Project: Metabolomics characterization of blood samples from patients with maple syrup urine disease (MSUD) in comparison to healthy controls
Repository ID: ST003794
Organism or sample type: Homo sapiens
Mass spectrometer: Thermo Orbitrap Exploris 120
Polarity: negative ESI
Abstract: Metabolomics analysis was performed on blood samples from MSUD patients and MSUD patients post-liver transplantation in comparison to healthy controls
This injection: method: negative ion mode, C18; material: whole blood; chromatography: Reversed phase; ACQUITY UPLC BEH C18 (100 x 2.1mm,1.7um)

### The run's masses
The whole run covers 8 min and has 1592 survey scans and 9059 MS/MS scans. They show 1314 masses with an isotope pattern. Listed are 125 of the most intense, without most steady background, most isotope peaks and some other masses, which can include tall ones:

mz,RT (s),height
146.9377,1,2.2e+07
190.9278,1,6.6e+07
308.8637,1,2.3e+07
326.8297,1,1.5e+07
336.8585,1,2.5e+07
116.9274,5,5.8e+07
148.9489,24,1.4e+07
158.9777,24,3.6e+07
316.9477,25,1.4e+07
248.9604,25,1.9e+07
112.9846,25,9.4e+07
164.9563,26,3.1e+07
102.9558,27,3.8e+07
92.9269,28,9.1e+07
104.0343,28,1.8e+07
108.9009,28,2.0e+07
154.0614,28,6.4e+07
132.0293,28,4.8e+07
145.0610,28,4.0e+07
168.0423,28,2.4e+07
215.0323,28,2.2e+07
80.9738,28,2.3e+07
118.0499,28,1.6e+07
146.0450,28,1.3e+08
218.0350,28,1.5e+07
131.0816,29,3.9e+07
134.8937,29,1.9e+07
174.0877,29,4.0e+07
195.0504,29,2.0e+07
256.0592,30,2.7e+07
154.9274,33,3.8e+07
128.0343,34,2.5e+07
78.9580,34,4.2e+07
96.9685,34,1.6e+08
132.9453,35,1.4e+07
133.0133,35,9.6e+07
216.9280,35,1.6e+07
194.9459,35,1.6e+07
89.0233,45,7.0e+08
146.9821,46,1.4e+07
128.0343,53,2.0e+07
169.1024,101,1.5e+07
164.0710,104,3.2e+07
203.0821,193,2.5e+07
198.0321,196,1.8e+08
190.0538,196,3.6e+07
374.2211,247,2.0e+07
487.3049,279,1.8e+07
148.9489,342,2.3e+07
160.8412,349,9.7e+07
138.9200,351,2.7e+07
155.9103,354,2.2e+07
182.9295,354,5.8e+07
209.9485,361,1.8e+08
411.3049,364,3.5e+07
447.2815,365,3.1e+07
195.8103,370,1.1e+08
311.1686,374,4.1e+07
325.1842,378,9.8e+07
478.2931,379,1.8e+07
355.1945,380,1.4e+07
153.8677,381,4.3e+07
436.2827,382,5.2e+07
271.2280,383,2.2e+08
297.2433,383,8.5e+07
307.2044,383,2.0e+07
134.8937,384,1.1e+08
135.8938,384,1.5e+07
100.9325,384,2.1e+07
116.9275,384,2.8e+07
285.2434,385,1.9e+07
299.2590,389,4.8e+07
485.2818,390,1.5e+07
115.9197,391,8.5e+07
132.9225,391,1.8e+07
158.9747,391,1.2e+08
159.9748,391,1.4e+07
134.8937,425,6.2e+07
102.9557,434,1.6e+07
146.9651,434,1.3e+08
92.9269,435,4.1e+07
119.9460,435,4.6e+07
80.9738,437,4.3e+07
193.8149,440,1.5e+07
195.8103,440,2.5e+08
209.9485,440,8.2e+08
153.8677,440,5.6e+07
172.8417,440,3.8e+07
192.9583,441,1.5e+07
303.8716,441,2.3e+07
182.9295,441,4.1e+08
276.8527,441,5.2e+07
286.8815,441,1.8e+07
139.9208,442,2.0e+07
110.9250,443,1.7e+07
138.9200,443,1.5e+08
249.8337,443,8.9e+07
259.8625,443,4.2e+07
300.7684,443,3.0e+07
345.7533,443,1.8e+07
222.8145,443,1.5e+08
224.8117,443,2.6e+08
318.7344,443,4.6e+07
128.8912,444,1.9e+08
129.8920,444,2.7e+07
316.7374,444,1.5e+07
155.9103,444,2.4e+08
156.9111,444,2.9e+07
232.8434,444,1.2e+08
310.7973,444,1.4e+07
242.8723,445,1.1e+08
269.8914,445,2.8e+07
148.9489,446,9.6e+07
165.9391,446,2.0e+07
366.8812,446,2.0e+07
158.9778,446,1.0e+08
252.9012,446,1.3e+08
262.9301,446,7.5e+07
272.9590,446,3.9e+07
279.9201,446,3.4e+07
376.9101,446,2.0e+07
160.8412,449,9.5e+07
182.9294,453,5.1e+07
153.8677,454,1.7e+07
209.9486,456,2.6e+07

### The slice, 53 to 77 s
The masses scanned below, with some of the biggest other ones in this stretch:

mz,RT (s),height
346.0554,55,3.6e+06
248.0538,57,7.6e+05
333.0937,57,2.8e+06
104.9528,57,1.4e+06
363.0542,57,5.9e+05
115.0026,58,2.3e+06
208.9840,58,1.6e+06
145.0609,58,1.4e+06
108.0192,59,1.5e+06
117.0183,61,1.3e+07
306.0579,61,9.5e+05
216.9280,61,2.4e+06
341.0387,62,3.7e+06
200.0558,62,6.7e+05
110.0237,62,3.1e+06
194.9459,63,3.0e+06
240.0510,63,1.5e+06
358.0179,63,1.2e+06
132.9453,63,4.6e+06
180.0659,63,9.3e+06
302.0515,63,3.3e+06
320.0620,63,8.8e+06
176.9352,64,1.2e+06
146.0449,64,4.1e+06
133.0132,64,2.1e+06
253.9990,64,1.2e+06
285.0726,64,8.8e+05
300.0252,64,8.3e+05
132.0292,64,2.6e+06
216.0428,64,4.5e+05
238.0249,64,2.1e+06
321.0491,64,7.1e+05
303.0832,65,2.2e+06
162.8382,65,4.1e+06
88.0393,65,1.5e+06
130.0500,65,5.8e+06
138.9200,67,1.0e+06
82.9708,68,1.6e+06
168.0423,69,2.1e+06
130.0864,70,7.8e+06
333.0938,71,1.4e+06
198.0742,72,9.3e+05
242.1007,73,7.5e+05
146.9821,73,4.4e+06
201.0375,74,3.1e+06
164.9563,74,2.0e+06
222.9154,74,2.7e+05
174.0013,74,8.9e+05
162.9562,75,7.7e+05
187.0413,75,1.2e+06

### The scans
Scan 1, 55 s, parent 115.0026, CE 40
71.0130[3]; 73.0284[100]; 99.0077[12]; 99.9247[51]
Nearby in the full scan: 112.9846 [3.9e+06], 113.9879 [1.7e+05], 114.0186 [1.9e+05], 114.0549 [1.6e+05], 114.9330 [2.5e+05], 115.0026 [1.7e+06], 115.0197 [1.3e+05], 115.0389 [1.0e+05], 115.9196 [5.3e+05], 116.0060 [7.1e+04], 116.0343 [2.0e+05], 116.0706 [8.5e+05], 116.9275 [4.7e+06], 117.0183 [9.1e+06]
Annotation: Formula: undetermined. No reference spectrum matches.

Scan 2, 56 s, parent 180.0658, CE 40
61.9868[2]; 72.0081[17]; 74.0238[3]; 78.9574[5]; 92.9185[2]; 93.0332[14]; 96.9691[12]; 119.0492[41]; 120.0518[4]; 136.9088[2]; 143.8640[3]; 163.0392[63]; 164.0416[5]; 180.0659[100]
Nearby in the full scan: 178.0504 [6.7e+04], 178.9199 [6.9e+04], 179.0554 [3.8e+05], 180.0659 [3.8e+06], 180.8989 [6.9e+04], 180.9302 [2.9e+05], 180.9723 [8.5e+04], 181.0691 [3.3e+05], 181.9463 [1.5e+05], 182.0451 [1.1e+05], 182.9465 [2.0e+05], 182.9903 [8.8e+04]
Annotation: [M-H]- of C9H11NO3, probably Tyrosine, NC(Cc1ccc(O)cc1)C(=O)O. Class: Carboxylic acids and derivatives.
Peak formulas, by exact mass: 180.0659 = precursor; 163.0392 = C9H7O3- (loss of NH3); 119.0492 = C8H7O- (loss of CH3NO2); 93.0332 = C6H5O- (loss of C3H5NO2); 74.0238 = C2H4NO2- glycinate; 72.0081 = C2H2NO2-
Possible structures for C9H11NO3 [M-H]- (probability): Tyrosine, NC(Cc1ccc(O)cc1)C(=O)O 0.88; 2-amino-3-(6-oxocyclohexa-2,4-dien-1-yl)propanoic acid, NC(CC1C=CC=CC1=O)C(=O)O 0.03; none of these 0.09

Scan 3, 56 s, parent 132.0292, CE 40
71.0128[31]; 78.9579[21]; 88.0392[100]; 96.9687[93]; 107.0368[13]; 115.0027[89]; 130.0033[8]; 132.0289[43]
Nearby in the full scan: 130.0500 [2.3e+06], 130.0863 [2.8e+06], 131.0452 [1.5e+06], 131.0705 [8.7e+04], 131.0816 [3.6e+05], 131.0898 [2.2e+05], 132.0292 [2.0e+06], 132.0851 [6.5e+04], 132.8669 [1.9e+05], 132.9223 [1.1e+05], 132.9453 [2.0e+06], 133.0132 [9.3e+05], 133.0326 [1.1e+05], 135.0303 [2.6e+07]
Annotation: [M-H]- of C4H7NO4; best candidate, uncertain: Aspartic acid, NC(CC(=O)O)C(=O)O.
Peak formulas, by exact mass: 132.0289 = precursor; 115.0027 = C4H3O4- (loss of NH3); 88.0392 = C3H6NO2- (loss of CO2); 71.0128 = C3H3O2- (loss of CH3NO2)
Possible structures for C4H7NO4 [M-H]- (probability): Aspartic acid, NC(CC(=O)O)C(=O)O 0.66; none of these 0.34

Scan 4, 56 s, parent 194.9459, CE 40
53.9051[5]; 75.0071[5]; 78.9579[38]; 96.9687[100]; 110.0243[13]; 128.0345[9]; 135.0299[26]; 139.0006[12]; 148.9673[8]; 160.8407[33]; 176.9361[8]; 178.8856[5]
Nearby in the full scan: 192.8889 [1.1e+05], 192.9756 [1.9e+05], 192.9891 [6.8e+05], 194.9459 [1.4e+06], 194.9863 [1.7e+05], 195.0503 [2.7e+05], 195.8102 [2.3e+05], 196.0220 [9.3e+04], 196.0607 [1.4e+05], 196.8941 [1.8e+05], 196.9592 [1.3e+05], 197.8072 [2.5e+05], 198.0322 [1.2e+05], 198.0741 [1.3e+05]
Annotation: Likely inorganic or metal-containing ion.

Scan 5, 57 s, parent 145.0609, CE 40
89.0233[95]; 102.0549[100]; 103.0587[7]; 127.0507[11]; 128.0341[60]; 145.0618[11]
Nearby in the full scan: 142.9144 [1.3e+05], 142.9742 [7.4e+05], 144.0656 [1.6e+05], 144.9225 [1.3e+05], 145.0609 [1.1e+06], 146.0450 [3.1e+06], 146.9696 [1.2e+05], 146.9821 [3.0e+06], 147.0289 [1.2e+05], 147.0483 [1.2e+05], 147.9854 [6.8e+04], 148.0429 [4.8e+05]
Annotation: Ion C5H9N2O3-, likely [M-H]- of C5H10N2O3; structure open.
Peak formulas, by exact mass: 145.0618 = precursor; 128.0341 = C5H6NO3- (loss of NH3); 127.0507 = C5H7N2O2- (loss of H2O); 102.0549 = C4H8NO2- (loss of HNCO); 89.0233 = C3H5O3- (loss of C2H4N2)

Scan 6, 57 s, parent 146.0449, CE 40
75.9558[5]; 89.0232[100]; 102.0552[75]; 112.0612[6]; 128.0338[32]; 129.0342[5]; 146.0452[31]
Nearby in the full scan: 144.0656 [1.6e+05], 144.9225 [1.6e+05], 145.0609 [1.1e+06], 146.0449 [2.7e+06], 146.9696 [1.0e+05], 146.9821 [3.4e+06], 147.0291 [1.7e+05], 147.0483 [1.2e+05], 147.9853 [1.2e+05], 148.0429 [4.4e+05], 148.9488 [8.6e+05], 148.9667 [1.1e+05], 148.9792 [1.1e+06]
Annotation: Ion C5H8NO4-, likely [M-H]- of C5H9NO4; structure open.
Peak formulas, by exact mass: 146.0452 = precursor; 128.0338 = C5H6NO3- (loss of H2O); 102.0552 = C4H8NO2- (loss of CO2); 89.0232 = C3H5O3- (loss of C2H3NO)
Possible structures for C5H9NO4 [M-H]- (probability): glutamic acid, NC(CCC(=O)O)C(=O)O 0.39; none of these 0.61

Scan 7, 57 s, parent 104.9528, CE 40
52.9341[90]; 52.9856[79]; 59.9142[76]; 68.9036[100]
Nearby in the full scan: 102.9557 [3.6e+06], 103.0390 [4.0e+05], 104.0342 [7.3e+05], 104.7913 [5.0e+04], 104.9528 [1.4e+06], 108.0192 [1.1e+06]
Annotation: Likely inorganic or metal-containing ion.

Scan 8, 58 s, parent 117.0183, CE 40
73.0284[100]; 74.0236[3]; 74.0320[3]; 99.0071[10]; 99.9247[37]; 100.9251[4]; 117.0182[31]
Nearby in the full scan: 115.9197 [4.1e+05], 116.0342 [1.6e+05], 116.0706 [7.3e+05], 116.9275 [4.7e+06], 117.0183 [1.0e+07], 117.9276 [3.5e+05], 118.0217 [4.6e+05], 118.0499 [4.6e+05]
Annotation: Mass differences fit H2O to 99.0071, CO2 to 73.0284. Formula: undetermined. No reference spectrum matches.

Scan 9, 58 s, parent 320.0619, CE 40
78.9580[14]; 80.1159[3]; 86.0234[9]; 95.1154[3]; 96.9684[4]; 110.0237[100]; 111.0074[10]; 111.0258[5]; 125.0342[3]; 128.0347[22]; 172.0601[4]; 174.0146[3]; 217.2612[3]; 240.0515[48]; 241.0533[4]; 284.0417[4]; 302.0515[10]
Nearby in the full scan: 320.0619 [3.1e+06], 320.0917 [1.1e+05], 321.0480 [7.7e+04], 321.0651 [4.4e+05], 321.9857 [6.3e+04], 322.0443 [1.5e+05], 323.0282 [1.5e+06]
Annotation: Formula: undetermined. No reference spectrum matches.

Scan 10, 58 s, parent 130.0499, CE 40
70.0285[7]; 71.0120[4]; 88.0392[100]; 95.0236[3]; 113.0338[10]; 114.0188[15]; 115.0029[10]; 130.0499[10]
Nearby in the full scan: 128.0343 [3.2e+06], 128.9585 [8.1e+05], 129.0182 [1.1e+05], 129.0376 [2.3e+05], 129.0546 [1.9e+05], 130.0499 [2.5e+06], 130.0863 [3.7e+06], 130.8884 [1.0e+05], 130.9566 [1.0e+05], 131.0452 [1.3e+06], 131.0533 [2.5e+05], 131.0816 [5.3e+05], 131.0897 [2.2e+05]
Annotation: Ion C5H8NO3-, likely [M-H]- of C5H9NO3; structure open. The spectrum may be mixed.
Peak formulas, by exact mass: 130.0499 = precursor; 114.0188 = C4H4NO3- (loss of CH4); 88.0392 = C3H6NO2- (loss of C2H2O); 70.0285 = C3H4NO- (loss of C2H4O2)
Possible structures for C5H9NO3 [M-H]- (probability): N-acetylalanine, CC(=O)NC(C)C(=O)O 0.45; 2-(1-hydroxyethenylamino)propanoic acid, C=C(O)NC(C)C(=O)O 0.04; none of these 0.51

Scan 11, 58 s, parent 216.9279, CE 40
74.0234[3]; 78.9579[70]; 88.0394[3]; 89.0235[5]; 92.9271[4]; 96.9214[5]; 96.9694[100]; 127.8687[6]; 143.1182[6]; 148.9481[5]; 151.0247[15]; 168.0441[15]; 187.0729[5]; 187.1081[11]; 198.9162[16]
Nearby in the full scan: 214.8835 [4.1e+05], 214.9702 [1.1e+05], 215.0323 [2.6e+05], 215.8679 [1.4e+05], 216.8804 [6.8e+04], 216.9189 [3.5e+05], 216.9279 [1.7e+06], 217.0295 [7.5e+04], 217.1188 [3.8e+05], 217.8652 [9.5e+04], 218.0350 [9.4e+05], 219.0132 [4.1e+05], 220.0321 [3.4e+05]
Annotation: Mass differences fit H2O to 198.9162. Formula: undetermined. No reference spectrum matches.

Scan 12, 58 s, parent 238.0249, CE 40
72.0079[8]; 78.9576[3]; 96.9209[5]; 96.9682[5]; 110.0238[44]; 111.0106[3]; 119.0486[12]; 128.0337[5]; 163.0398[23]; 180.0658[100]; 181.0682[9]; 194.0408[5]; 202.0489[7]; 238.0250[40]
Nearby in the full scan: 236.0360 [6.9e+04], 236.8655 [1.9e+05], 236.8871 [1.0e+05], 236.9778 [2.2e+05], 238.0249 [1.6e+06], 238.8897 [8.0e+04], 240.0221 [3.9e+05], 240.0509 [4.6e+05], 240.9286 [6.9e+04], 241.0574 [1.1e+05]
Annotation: Formula: undetermined. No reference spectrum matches.

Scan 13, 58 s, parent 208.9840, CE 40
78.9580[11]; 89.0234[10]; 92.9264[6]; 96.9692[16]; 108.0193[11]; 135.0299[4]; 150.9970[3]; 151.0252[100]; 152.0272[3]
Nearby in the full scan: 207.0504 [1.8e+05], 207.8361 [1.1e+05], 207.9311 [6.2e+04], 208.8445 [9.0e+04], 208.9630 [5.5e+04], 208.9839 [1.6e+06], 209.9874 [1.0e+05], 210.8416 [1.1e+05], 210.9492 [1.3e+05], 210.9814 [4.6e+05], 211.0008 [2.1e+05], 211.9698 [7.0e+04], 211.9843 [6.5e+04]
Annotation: Formula: undetermined. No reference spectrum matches.

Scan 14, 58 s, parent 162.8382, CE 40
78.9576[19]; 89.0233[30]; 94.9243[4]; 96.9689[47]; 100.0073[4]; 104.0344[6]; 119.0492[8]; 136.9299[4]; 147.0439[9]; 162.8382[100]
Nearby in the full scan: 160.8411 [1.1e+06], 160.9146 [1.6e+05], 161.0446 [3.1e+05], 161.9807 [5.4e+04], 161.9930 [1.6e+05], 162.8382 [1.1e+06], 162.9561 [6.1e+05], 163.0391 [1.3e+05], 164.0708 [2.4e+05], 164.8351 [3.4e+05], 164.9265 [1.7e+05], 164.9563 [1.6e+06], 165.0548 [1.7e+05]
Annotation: Formula: undetermined. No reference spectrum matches.

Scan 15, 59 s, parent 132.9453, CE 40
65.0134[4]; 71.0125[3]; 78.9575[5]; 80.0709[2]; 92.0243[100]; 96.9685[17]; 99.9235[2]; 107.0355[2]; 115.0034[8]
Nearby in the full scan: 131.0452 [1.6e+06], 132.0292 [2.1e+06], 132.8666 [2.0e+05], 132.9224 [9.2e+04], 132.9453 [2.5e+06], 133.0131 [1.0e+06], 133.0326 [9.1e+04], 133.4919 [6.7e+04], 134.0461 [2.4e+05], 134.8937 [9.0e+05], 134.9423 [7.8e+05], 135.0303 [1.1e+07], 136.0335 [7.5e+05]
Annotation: Mass differences fit HCl to 96.9685. Formula: undetermined. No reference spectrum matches.

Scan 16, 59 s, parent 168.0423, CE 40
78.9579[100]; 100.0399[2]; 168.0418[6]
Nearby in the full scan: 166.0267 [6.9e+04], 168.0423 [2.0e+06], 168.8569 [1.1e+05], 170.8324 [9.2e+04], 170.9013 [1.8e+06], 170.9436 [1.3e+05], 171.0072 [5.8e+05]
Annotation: [M-H]- of C4H12NO4P; best candidate, uncertain: Demanyl phosphate, CN(C)CCOP(=O)(O)O. Class: Organic phosphoric acids and derivatives.
Peak formulas, by exact mass: 168.0418 = precursor; 78.9579 = O3P- (loss of C4H11NO)
Possible structures for C4H12NO4P [M-H]- (probability): Demanyl phosphate, CN(C)CCOP(=O)(O)O 0.67; none of these 0.33

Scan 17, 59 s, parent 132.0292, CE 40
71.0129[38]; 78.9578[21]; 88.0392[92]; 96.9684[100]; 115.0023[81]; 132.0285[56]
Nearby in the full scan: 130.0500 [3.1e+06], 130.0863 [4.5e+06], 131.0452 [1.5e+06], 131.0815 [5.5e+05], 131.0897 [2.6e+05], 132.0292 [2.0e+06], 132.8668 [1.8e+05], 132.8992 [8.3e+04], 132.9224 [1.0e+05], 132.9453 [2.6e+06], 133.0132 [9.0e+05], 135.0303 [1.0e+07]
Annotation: [M-H]- of C4H7NO4; best candidate, uncertain: Aspartic acid, NC(CC(=O)O)C(=O)O. Class: Carboxylic acids and derivatives.
Peak formulas, by exact mass: 132.0285 = precursor; 115.0023 = C4H3O4- (loss of NH3); 88.0392 = C3H6NO2- (loss of CO2); 71.0129 = C3H3O2- (loss of CH3NO2)
Possible structures for C4H7NO4 [M-H]- (probability): Aspartic acid, NC(CC(=O)O)C(=O)O 0.66; none of these 0.34

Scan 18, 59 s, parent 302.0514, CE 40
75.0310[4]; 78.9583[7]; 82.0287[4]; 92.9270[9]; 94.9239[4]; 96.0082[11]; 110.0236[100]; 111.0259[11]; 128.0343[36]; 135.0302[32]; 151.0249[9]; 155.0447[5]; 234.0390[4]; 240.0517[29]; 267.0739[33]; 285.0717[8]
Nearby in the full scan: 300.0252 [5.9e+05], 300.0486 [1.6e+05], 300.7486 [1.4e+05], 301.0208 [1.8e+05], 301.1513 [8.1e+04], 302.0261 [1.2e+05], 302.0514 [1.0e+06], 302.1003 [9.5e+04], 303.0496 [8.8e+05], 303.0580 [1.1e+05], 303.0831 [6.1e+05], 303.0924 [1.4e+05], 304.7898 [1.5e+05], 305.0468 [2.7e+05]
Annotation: Best ion formula, uncertain: C11H12NO9-. Another ion of the same compound would help confirm this.
Peak formulas, by exact mass: 128.0343 = C5H6NO3-; 110.0236 = C5H4NO2-; 96.0082 = C4H2NO2-

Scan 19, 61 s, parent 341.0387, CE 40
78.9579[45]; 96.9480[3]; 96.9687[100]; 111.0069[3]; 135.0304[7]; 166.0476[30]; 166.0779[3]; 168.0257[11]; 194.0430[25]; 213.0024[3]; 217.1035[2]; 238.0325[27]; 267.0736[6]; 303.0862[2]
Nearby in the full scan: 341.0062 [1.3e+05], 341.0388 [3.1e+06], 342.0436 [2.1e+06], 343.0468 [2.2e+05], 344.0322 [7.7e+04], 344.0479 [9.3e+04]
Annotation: Formula: undetermined. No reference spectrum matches.

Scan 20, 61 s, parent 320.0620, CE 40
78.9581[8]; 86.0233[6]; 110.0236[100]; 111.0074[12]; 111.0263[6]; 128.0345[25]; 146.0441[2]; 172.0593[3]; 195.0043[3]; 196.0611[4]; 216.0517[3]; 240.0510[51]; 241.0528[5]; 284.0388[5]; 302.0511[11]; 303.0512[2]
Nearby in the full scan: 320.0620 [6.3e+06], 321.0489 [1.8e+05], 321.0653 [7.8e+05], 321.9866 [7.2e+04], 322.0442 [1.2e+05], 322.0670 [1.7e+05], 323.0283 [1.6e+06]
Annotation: Formula: undetermined. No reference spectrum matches.

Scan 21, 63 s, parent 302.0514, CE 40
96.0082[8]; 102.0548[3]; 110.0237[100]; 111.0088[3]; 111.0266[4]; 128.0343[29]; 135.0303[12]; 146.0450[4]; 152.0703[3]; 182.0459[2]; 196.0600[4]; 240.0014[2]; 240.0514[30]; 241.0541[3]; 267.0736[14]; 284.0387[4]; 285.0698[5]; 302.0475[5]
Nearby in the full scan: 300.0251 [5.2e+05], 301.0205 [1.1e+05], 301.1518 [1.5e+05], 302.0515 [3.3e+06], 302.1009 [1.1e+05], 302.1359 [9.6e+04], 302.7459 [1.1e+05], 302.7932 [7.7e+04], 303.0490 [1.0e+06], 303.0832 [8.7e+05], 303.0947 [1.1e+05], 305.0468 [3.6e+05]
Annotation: Best ion formula, uncertain: C11H12NO9-. Another ion of the same compound would help confirm this.
Peak formulas, by exact mass: 302.0475 = precursor; 284.0387 = C11H10NO8- (loss of H2O); 196.0600 = C9H10NO4-; 146.0450 = C5H8NO4-; 128.0343 = C5H6NO3-; 110.0237 = C5H4NO2-; 96.0082 = C4H2NO2-

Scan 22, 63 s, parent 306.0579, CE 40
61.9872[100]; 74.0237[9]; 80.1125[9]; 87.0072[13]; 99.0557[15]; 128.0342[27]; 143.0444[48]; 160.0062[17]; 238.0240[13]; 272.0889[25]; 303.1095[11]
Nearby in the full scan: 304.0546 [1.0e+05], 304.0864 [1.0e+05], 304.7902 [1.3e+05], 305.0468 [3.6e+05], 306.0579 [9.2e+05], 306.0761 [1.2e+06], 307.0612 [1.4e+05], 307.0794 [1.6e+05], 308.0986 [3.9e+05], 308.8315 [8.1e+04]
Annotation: Formula: undetermined. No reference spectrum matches. The spectrum may be mixed.

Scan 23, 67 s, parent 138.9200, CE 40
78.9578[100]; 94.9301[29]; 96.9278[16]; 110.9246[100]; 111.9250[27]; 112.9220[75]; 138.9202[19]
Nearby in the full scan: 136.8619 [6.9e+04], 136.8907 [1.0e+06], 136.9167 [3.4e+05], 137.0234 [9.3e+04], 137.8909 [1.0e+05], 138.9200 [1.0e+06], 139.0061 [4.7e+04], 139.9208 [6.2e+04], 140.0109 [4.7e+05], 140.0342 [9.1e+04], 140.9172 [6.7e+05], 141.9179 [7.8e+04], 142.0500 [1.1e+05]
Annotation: Likely inorganic or metal-containing ion.

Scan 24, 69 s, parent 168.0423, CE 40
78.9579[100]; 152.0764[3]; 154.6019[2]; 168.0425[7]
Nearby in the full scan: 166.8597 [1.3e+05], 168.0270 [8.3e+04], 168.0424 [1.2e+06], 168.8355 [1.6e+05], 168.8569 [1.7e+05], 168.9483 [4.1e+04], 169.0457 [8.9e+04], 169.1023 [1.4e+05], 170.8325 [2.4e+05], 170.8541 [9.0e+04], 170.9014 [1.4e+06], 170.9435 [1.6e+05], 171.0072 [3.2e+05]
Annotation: Ion C4H11NO4P-, likely [M-H]- of C4H12NO4P; structure open. Class: Organic phosphoric acids and derivatives.
Peak formulas, by exact mass: 168.0425 = precursor; 78.9579 = O3P- (loss of C4H11NO)
Possible structures for C4H12NO4P [M-H]- (probability): Demanyl phosphate, CN(C)CCOP(=O)(O)O 0.25; (2-amino-2-methylpropyl) dihydrogen phosphate, CC(C)(N)COP(=O)(O)O 0.06; none of these 0.69

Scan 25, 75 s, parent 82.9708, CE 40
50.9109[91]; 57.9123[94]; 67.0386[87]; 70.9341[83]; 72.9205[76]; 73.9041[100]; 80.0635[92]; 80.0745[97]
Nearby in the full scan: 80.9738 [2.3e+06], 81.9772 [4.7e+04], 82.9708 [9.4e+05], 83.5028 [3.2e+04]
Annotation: Likely inorganic or metal-containing ion.

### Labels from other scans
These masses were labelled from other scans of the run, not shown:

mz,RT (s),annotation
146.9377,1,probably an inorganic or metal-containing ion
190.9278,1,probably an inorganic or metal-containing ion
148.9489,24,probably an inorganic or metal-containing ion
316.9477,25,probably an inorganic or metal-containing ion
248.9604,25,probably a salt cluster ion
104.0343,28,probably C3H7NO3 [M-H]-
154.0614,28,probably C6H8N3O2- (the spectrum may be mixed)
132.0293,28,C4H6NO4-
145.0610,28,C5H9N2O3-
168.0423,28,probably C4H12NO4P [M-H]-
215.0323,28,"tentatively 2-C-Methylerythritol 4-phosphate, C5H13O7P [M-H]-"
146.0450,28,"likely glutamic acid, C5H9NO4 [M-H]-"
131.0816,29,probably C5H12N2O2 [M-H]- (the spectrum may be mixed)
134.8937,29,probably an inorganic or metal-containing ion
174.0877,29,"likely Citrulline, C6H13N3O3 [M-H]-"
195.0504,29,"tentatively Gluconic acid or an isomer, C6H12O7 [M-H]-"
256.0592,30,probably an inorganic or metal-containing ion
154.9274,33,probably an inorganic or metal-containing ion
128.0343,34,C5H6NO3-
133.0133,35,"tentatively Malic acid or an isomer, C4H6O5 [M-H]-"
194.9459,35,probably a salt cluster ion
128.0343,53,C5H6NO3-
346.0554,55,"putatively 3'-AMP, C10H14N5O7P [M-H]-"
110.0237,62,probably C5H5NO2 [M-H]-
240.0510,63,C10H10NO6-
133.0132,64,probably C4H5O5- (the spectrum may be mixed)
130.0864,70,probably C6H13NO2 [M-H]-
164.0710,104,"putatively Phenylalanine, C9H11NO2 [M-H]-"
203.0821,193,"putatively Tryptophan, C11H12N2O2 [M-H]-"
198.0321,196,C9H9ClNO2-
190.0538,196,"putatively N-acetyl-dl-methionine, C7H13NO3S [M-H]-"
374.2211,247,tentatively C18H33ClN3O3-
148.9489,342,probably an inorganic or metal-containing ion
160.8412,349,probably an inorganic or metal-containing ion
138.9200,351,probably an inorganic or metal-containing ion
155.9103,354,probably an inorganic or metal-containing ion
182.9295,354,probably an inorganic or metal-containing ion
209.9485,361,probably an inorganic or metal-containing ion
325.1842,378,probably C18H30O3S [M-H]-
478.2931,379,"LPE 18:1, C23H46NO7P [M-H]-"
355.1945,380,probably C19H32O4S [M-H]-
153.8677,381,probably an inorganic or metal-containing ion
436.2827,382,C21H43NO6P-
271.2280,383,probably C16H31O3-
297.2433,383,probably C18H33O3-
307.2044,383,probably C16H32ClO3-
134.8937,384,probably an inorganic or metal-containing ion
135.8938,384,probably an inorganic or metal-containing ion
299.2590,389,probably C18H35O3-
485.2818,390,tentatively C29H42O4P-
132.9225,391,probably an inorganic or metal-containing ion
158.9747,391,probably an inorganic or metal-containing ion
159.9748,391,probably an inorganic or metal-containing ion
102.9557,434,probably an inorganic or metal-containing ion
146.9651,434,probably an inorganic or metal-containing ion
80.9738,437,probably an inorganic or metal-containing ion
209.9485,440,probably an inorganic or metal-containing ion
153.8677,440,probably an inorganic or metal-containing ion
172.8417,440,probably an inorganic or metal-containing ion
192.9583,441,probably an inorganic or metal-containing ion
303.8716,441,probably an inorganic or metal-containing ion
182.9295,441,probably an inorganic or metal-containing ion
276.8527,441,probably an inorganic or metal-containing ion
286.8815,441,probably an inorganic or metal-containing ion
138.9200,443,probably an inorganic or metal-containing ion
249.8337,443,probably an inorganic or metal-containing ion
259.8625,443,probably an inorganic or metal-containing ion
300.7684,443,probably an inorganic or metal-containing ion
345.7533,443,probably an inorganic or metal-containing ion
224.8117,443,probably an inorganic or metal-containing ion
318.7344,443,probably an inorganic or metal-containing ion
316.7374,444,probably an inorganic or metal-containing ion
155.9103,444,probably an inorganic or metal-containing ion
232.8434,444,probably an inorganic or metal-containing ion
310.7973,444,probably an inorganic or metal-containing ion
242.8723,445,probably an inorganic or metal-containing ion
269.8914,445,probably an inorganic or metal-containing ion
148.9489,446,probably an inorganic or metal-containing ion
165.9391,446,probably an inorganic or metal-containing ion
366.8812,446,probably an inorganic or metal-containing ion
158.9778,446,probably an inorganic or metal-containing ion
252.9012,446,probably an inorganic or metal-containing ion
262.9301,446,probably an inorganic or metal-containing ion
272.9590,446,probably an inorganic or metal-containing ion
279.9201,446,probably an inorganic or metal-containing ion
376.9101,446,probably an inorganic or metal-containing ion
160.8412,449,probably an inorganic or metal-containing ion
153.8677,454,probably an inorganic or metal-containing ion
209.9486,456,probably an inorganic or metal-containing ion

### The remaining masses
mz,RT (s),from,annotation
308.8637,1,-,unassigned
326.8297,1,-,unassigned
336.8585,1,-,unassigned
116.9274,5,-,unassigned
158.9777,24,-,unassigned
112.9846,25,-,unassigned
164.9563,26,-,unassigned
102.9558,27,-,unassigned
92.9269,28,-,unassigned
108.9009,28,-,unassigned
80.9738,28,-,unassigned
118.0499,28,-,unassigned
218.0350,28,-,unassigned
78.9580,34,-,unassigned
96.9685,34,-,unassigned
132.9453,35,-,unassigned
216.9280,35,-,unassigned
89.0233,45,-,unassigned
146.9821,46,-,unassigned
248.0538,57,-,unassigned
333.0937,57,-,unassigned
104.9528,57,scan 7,probably an inorganic or metal-containing ion
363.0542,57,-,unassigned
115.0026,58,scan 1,unassigned
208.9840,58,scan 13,unassigned
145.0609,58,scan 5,probably C5H10N2O3 [M-H]-
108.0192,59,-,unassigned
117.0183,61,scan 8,unassigned
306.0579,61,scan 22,unassigned
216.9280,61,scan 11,unassigned
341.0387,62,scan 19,unassigned
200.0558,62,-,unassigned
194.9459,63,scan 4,probably an inorganic or metal-containing ion
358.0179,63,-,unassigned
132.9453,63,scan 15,unassigned
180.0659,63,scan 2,"likely Tyrosine, C9H11NO3 [M-H]-"
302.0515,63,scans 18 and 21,tentatively C11H12NO9-
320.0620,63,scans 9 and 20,unassigned
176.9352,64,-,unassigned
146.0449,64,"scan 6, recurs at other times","probably C5H9NO4 [M-H]- (perhaps background, or a peak's tail)"
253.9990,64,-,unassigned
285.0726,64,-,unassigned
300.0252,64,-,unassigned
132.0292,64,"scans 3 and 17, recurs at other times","tentatively Aspartic acid, C4H7NO4 [M-H]- (perhaps background, or a peak's tail)"
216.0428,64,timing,probably [M+Cl]- of the molecule that gives 180.0659 (likely Tyrosine)
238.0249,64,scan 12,unassigned
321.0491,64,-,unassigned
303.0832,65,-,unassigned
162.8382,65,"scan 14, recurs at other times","unassigned (perhaps background, or a peak's tail)"
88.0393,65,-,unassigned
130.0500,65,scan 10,probably C5H9NO3 [M-H]- (the spectrum may be mixed)
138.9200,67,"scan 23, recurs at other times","probably an inorganic or metal-containing ion (perhaps background, or a peak's tail)"
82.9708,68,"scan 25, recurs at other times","probably an inorganic or metal-containing ion (perhaps background, or a peak's tail)"
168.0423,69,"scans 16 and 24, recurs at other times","tentatively Demanyl phosphate, C4H12NO4P [M-H]- (perhaps background, or a peak's tail)"
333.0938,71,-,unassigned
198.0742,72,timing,probably [M-H+HCOONa]- of the molecule that gives 130.0864 (C6H13NO2)
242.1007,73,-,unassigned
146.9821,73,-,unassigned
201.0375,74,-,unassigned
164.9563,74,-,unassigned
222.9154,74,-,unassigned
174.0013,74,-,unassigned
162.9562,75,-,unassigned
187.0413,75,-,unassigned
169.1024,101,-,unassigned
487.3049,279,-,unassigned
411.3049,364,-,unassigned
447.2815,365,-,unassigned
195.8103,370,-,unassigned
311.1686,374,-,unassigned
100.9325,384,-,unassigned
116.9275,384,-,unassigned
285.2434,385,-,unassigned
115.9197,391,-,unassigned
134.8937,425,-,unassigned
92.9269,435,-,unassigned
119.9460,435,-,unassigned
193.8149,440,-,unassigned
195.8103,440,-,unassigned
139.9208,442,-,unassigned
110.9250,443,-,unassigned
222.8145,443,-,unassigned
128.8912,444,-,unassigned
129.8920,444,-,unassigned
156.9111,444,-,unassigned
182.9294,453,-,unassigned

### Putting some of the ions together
- At 63 s, 2 masses probably come from one molecule, likely Tyrosine (C9H11NO3): 180.0659 [M-H]- and 216.0428 [M+Cl]-.
- At 70 s, 2 masses probably come from one molecule, C6H13NO2: 130.0864 [M-H]- and 198.0742 [M-H+HCOONa]-.